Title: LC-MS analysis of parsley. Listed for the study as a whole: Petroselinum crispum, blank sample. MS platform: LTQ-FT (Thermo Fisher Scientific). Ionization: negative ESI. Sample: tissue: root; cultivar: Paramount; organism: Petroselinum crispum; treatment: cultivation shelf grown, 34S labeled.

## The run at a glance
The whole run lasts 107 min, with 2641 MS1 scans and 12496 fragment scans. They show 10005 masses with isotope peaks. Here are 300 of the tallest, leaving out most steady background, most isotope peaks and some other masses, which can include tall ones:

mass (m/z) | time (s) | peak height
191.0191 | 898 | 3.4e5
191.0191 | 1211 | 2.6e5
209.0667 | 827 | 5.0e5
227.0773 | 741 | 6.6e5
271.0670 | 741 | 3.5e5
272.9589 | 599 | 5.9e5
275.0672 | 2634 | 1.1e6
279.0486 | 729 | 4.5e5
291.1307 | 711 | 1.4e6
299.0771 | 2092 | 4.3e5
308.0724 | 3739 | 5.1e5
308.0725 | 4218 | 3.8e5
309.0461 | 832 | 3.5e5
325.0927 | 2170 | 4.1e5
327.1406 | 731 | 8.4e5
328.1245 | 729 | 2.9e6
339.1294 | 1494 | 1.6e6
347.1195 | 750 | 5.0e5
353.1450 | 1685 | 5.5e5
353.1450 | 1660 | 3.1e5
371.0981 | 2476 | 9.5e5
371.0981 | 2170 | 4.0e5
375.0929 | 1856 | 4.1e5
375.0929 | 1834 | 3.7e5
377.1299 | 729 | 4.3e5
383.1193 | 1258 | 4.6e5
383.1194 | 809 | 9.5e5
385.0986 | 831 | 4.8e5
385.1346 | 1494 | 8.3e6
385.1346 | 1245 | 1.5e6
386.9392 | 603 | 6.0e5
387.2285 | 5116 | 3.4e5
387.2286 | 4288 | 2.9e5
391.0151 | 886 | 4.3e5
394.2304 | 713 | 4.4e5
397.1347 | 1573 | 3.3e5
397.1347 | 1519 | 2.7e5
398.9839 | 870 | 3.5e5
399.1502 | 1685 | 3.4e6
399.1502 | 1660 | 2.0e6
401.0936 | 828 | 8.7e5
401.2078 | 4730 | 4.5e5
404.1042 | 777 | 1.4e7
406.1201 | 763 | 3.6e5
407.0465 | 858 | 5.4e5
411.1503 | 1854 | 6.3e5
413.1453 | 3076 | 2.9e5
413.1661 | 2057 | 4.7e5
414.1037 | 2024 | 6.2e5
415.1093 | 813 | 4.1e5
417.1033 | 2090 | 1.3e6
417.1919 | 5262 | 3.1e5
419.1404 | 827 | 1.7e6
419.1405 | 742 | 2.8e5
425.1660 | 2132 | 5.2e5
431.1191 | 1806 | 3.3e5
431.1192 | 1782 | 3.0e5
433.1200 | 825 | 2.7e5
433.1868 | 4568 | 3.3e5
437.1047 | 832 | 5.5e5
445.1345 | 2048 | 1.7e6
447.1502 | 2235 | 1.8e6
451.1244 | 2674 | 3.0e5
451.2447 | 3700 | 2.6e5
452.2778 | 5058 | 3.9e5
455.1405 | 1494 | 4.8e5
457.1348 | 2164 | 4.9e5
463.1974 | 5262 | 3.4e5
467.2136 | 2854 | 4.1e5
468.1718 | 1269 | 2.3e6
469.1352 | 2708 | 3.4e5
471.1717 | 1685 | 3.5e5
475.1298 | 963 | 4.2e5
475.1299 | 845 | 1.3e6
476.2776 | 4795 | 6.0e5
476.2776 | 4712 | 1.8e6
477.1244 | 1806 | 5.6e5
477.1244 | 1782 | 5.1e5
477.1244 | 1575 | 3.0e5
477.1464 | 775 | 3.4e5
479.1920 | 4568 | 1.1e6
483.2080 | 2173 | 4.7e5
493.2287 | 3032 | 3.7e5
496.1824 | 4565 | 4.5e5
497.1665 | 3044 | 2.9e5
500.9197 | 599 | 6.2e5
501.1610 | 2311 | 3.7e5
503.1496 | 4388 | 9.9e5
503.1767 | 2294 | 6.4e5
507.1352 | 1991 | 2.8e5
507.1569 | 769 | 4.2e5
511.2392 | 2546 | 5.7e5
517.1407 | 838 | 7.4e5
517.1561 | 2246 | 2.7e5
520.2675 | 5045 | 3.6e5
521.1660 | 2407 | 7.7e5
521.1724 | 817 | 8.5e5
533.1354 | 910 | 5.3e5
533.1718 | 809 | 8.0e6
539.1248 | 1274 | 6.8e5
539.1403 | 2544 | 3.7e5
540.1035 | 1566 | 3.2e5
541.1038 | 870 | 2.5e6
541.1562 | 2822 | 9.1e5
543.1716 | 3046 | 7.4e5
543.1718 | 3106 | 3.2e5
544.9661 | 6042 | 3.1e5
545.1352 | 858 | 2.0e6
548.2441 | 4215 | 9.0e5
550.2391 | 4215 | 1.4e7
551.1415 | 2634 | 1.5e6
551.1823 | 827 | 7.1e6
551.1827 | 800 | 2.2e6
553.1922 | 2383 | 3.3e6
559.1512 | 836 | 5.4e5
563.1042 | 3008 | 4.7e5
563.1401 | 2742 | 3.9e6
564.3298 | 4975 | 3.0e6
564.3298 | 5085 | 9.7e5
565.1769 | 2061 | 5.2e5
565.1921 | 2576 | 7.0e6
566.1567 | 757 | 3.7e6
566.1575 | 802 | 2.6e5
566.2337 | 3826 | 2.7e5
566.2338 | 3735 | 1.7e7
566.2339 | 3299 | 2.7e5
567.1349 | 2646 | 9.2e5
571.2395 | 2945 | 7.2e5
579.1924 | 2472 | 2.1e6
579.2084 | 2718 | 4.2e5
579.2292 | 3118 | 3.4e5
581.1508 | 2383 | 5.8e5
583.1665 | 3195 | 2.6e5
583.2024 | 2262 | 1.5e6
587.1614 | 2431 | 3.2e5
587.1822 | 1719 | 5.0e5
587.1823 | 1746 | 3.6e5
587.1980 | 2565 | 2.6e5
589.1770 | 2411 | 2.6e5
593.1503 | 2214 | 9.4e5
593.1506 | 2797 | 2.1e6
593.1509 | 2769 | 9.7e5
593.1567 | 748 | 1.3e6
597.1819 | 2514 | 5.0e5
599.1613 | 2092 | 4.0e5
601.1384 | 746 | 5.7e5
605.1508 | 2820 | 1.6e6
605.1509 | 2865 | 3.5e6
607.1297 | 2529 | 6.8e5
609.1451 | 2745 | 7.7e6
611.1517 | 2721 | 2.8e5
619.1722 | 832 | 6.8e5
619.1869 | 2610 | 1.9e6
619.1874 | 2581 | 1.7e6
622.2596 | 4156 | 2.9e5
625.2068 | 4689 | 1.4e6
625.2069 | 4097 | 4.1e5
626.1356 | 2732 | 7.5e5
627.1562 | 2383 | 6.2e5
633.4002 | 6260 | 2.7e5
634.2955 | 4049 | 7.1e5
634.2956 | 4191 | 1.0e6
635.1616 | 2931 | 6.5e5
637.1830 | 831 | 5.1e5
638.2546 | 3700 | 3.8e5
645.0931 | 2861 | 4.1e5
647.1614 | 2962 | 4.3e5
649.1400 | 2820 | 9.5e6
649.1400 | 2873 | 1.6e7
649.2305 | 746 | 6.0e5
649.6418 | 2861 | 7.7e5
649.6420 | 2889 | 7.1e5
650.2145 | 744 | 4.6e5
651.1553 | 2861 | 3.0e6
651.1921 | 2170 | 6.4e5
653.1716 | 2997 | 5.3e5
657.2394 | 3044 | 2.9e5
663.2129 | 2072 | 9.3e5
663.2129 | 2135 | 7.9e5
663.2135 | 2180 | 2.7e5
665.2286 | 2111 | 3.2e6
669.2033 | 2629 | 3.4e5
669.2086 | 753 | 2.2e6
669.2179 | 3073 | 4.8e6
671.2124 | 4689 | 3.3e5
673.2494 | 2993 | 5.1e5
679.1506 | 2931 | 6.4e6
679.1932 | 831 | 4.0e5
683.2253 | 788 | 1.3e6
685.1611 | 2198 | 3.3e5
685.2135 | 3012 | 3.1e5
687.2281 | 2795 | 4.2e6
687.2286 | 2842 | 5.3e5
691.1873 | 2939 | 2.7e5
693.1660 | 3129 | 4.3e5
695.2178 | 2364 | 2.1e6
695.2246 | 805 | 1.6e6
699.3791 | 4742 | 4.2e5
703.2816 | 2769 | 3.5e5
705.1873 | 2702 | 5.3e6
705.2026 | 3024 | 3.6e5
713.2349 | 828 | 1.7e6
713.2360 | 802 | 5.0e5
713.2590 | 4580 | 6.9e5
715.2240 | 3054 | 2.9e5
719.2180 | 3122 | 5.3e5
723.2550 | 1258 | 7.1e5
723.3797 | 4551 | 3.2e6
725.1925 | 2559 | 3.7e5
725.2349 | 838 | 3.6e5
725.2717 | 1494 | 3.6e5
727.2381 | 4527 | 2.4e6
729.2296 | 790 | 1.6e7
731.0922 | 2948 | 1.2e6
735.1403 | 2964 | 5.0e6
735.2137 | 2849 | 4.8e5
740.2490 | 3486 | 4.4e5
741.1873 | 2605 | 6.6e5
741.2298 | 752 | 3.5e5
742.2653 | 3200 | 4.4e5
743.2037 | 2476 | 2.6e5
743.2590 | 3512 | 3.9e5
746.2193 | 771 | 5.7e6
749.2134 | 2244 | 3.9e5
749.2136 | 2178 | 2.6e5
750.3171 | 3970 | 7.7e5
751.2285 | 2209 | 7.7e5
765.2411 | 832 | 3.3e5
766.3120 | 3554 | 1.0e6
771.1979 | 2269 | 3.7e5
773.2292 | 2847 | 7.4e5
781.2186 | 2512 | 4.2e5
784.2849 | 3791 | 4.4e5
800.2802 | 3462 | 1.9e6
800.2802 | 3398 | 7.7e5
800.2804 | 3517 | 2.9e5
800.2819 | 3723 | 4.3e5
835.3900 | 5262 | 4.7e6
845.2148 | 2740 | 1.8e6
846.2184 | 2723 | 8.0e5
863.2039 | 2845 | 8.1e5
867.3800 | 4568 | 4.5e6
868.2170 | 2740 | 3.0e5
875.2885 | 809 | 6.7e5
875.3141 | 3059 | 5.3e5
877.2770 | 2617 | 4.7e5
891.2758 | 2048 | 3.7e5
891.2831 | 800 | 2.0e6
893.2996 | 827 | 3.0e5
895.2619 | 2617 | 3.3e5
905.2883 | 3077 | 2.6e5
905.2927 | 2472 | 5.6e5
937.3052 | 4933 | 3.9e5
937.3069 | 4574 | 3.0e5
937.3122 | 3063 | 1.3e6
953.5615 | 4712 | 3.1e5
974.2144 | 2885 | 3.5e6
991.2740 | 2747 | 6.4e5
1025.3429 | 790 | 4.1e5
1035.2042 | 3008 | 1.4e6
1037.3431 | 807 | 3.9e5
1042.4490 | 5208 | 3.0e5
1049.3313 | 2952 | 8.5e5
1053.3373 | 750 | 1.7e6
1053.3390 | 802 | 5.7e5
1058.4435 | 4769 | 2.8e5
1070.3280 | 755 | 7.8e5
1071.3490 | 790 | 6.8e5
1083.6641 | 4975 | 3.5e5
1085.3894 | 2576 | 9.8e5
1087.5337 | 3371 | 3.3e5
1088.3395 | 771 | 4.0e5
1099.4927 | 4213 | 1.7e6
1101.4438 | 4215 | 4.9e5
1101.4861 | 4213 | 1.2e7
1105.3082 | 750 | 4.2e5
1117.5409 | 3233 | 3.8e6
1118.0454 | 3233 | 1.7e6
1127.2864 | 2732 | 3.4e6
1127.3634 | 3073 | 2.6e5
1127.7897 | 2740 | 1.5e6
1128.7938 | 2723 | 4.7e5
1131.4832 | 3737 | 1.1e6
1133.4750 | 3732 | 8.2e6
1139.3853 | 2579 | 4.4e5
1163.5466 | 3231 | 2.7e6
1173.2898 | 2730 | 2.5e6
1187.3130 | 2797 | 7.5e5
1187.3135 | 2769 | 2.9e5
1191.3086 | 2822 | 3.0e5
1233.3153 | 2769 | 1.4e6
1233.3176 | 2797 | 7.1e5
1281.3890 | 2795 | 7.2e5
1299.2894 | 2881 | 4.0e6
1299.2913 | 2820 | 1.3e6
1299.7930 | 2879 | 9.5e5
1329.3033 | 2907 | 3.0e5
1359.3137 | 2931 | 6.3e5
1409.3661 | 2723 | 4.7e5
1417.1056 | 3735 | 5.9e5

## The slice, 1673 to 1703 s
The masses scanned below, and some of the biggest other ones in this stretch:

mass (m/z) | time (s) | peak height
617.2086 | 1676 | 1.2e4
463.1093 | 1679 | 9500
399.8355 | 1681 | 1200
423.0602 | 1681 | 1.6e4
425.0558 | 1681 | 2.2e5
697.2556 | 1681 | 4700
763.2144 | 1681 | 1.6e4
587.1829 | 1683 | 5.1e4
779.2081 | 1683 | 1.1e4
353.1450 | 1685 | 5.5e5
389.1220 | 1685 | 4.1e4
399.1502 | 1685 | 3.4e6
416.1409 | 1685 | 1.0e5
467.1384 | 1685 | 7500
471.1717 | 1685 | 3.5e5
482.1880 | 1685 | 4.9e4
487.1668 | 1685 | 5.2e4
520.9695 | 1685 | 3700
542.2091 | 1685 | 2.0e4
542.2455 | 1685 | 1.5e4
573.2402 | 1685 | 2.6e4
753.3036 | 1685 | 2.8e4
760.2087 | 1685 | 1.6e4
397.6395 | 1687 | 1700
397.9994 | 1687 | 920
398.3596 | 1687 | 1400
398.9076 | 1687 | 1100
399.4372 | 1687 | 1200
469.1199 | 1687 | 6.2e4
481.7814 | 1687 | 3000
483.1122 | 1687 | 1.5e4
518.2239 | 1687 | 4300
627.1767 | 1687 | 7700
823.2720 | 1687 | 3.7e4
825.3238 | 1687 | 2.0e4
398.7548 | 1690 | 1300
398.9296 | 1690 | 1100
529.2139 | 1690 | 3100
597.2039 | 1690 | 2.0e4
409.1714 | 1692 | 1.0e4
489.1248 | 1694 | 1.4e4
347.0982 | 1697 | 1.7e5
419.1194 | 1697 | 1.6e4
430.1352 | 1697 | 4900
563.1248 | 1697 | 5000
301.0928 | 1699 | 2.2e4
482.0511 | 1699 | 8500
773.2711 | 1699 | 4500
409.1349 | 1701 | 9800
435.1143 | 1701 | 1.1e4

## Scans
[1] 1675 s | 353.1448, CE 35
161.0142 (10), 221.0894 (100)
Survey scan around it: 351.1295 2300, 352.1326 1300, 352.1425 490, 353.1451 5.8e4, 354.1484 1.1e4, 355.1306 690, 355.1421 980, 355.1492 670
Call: Tentative composition C14H25O10-. A better scan would help confirm this.

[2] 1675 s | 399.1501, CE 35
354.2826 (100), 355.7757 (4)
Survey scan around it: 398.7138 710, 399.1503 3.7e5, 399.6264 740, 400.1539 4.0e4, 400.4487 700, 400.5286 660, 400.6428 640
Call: Elutes with scan 1, and the two masses fit one molecule, C14H26O10, as [M-H]- there and [M+HCOO]- here. That would make the ion C15H27O12-.

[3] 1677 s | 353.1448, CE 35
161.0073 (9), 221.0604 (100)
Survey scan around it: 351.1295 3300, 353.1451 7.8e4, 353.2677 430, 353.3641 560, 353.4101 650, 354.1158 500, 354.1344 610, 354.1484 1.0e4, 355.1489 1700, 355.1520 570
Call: Tentative composition C14H25O10-. A better scan would help confirm this. Much of the strong signal is not assigned to this ion.

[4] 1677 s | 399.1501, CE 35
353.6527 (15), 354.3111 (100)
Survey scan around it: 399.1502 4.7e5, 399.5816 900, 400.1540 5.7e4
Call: Appears at about the same time as scan 1, and together they fit one molecule, C14H26O10, as [M-H]- there and [M+HCOO]- here. So this ion is probably C15H27O12-.

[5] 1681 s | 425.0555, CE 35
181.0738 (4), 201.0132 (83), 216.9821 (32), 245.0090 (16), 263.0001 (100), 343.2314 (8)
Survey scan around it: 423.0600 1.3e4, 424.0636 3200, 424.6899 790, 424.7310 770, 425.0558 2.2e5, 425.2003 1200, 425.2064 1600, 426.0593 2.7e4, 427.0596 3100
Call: Tentative formulas, best first: C19H13N4O6S- 0.36.

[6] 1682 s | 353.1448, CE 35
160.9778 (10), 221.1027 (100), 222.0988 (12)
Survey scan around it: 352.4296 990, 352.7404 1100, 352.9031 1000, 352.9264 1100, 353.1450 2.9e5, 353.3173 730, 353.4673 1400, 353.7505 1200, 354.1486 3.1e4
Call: Tentative composition C14H25O10-. A better scan would help confirm this. Confidence 0.84.
Fragment ions:
221.1027: C9H17O6-

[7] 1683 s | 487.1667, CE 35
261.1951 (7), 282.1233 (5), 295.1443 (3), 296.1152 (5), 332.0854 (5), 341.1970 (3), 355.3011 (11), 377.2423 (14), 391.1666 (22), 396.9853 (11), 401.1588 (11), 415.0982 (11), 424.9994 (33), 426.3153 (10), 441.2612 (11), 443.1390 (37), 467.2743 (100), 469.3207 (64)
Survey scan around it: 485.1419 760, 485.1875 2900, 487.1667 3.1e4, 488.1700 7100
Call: Tentative composition C18H31O15-. Another ion of the same compound would help confirm this. Much of the strong signal is not assigned to this ion.

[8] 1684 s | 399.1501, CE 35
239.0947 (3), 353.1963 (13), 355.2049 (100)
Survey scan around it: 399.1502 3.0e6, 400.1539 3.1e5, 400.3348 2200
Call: Comes out with scan 1, and the two masses fit one molecule, C14H26O10, as [M-H]- there and [M+HCOO]- here. That would make the ion C15H27O12-.

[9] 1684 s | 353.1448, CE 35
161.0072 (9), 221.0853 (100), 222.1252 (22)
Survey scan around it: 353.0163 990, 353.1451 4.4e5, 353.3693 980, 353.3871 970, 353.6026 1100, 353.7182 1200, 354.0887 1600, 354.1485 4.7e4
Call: Tentative composition C14H25O10-. Another ion of the same compound would help confirm this. Much of the strong signal is not assigned to this ion.

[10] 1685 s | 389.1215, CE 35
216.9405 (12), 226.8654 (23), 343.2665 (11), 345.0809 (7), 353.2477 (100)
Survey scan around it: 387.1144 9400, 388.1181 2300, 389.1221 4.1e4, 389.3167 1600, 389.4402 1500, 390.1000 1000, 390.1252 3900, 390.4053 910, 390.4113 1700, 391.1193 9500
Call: Comes out with scan 1, and the two masses fit one molecule, C14H26O10, as [M-H]- there and [M+Cl]- here. The ion is then C14H26ClO10-.

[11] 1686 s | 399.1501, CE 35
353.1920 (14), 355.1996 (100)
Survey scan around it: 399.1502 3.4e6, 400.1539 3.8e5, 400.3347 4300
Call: Comes out with scan 1, and the two masses fit one molecule, C14H26O10, as [M-H]- there and [M+HCOO]- here. So this ion is probably C15H27O12-.

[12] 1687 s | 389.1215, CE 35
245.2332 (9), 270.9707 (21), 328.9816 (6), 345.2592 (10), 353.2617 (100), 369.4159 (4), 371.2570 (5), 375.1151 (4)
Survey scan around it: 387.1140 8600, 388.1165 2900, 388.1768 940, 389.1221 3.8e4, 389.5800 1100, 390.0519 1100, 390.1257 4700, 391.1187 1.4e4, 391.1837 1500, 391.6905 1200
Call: Comes out with scan 1, and the two masses fit one molecule, C14H26O10, as [M-H]- there and [M+Cl]- here. So this ion is probably C14H26ClO10-.

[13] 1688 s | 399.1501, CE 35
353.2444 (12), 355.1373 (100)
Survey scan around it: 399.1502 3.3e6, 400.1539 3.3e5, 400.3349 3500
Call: This mass peaks at the same time as that of scan 1, and the two masses fit one molecule, C14H26O10, as [M-H]- there and [M+HCOO]- here. That would make the ion C15H27O12-.

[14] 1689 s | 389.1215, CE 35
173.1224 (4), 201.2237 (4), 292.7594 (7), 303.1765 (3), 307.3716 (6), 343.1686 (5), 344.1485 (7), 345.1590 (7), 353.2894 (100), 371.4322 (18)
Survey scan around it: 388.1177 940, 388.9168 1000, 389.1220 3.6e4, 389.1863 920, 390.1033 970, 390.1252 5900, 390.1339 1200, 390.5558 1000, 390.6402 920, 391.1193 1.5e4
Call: This mass peaks at the same time as that of scan 1, and together they fit one molecule, C14H26O10, as [M-H]- there and [M+Cl]- here. The ion is then C14H26ClO10-.

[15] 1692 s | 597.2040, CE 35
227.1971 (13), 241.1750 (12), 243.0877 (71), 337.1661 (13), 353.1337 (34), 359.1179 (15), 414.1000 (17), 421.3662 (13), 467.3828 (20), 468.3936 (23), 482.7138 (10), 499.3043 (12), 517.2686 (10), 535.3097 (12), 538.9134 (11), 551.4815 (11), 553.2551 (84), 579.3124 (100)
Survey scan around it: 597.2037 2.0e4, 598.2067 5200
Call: Tentative composition C24H37O17-. Much of the strong signal is not assigned to this ion.

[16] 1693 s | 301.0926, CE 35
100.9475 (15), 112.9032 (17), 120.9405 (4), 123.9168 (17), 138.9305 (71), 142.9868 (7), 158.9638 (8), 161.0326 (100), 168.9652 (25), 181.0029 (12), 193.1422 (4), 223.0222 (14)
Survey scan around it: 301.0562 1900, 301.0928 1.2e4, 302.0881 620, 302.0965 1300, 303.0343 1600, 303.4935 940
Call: Tentative composition C13H17O8-. Another ion of the same compound would help confirm this. Much of the strong signal is not assigned to this ion.

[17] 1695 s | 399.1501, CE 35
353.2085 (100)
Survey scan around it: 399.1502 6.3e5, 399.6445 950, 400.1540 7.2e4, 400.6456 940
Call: This mass peaks at the same time as that of scan 1, and together they fit one molecule, C14H26O10, as [M-H]- there and [M+HCOO]- here. That would make the ion C15H27O12-.

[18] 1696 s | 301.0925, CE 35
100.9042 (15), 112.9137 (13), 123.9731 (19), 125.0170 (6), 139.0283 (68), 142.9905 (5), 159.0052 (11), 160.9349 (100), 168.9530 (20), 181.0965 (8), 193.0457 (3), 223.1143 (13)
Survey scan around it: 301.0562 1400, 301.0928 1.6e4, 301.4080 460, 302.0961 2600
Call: Tentative composition C13H17O8-. Another ion of the same compound would help confirm this. Much of the strong signal is not assigned to this ion.

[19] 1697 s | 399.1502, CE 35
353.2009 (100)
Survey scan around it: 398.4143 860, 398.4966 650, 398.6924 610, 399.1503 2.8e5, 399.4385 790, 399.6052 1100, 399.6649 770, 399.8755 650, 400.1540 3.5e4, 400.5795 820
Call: This mass peaks at the same time as that of scan 1, and together they fit one molecule, C14H26O10, as [M-H]- there and [M+HCOO]- here. The ion is then C15H27O12-.

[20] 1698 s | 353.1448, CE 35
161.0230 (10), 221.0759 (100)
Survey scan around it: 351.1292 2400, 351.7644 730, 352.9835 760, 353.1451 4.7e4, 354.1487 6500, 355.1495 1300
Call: Tentative composition C14H25O10-. Another ion of the same compound would help confirm this. Much of the strong signal is not assigned to this ion.

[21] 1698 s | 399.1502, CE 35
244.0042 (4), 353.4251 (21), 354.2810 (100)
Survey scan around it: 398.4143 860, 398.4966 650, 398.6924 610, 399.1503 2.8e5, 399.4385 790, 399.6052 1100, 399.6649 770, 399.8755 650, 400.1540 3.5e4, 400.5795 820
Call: This mass peaks at the same time as that of scan 1, and the two masses fit one molecule, C14H26O10, as [M-H]- there and [M+HCOO]- here. That would make the ion C15H27O12-.

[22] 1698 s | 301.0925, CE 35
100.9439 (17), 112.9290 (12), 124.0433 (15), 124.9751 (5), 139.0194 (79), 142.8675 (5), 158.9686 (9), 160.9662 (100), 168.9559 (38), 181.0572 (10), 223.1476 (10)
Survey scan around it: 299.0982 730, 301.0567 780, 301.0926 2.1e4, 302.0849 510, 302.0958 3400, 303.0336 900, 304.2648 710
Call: Tentative composition C13H17O8-. Another ion of the same compound would help confirm this. Much of the strong signal is not assigned to this ion.

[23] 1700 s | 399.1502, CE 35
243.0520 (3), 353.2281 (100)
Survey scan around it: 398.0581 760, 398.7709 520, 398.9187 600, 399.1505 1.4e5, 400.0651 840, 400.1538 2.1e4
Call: This mass peaks at the same time as that of scan 1, and the two masses fit one molecule, C14H26O10, as [M-H]- there and [M+HCOO]- here. So this ion is probably C15H27O12-.

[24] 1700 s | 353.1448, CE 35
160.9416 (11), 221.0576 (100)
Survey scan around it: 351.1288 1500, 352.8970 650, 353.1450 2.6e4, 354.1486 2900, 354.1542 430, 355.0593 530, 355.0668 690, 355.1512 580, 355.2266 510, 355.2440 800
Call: Tentative composition C14H25O10-. Another ion of the same compound would help confirm this. Much of the strong signal is not assigned to this ion.

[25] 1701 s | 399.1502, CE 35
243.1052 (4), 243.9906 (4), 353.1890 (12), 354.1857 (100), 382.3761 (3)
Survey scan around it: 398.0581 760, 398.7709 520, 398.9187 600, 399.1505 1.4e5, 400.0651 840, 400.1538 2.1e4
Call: This mass peaks at the same time as that of scan 1, and the two masses fit one molecule, C14H26O10, as [M-H]- there and [M+HCOO]- here. The ion is then C15H27O12-.

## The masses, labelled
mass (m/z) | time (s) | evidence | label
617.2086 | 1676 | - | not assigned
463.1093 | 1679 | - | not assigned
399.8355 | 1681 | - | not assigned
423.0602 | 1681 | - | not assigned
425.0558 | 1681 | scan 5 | not assigned
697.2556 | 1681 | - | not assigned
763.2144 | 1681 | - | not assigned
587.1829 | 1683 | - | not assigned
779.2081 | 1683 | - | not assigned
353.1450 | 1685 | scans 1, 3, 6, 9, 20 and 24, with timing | probably [M-H]- of the molecule that gives 399.1502 (tentatively C14H26O10)
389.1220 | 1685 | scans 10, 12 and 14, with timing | probably [M+Cl]- of the molecule that gives 399.1502 (tentatively C14H26O10)
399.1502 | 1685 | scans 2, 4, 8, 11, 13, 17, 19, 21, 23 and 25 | tentatively C15H27O12- (the spectrum may be mixed), which with 353.1450, 389.1220, 416.1409 and 467.1384 fits [M+HCOO]- of C14H26O10
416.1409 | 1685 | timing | probably [M+NO3]- of the molecule that gives 399.1502 (tentatively C14H26O10)
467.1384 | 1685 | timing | probably [M+HCOO+HCOONa]- of the molecule that gives 399.1502 (tentatively C14H26O10)
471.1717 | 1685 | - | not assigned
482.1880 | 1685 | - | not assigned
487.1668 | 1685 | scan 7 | tentatively C18H31O15- (the spectrum may be mixed)
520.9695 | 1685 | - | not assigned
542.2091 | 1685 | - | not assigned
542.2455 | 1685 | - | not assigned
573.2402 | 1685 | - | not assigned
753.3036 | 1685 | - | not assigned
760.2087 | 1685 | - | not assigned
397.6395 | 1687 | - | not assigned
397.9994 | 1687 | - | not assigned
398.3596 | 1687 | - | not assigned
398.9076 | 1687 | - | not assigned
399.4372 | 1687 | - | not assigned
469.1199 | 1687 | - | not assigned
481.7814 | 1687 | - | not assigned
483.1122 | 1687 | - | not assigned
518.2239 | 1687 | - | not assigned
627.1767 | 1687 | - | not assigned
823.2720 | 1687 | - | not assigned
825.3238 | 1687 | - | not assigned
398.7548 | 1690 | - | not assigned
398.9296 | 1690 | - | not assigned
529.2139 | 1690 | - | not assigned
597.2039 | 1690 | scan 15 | tentatively C24H37O17- (the spectrum may be mixed)
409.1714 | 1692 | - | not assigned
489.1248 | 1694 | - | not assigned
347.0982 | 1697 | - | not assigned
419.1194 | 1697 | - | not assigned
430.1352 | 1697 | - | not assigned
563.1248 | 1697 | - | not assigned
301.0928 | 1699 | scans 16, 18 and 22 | tentatively C13H17O8- (the spectrum may be mixed)
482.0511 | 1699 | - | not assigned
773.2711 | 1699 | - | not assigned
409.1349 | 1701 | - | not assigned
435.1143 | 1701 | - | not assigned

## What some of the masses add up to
- At 1685 s, 5 masses probably come from one molecule, C14H26O10: 399.1502 [M+HCOO]-, 353.1450 [M-H]-, 389.1220 [M+Cl]-, 416.1409 [M+NO3]- and 467.1384 [M+HCOO+HCOONa]-.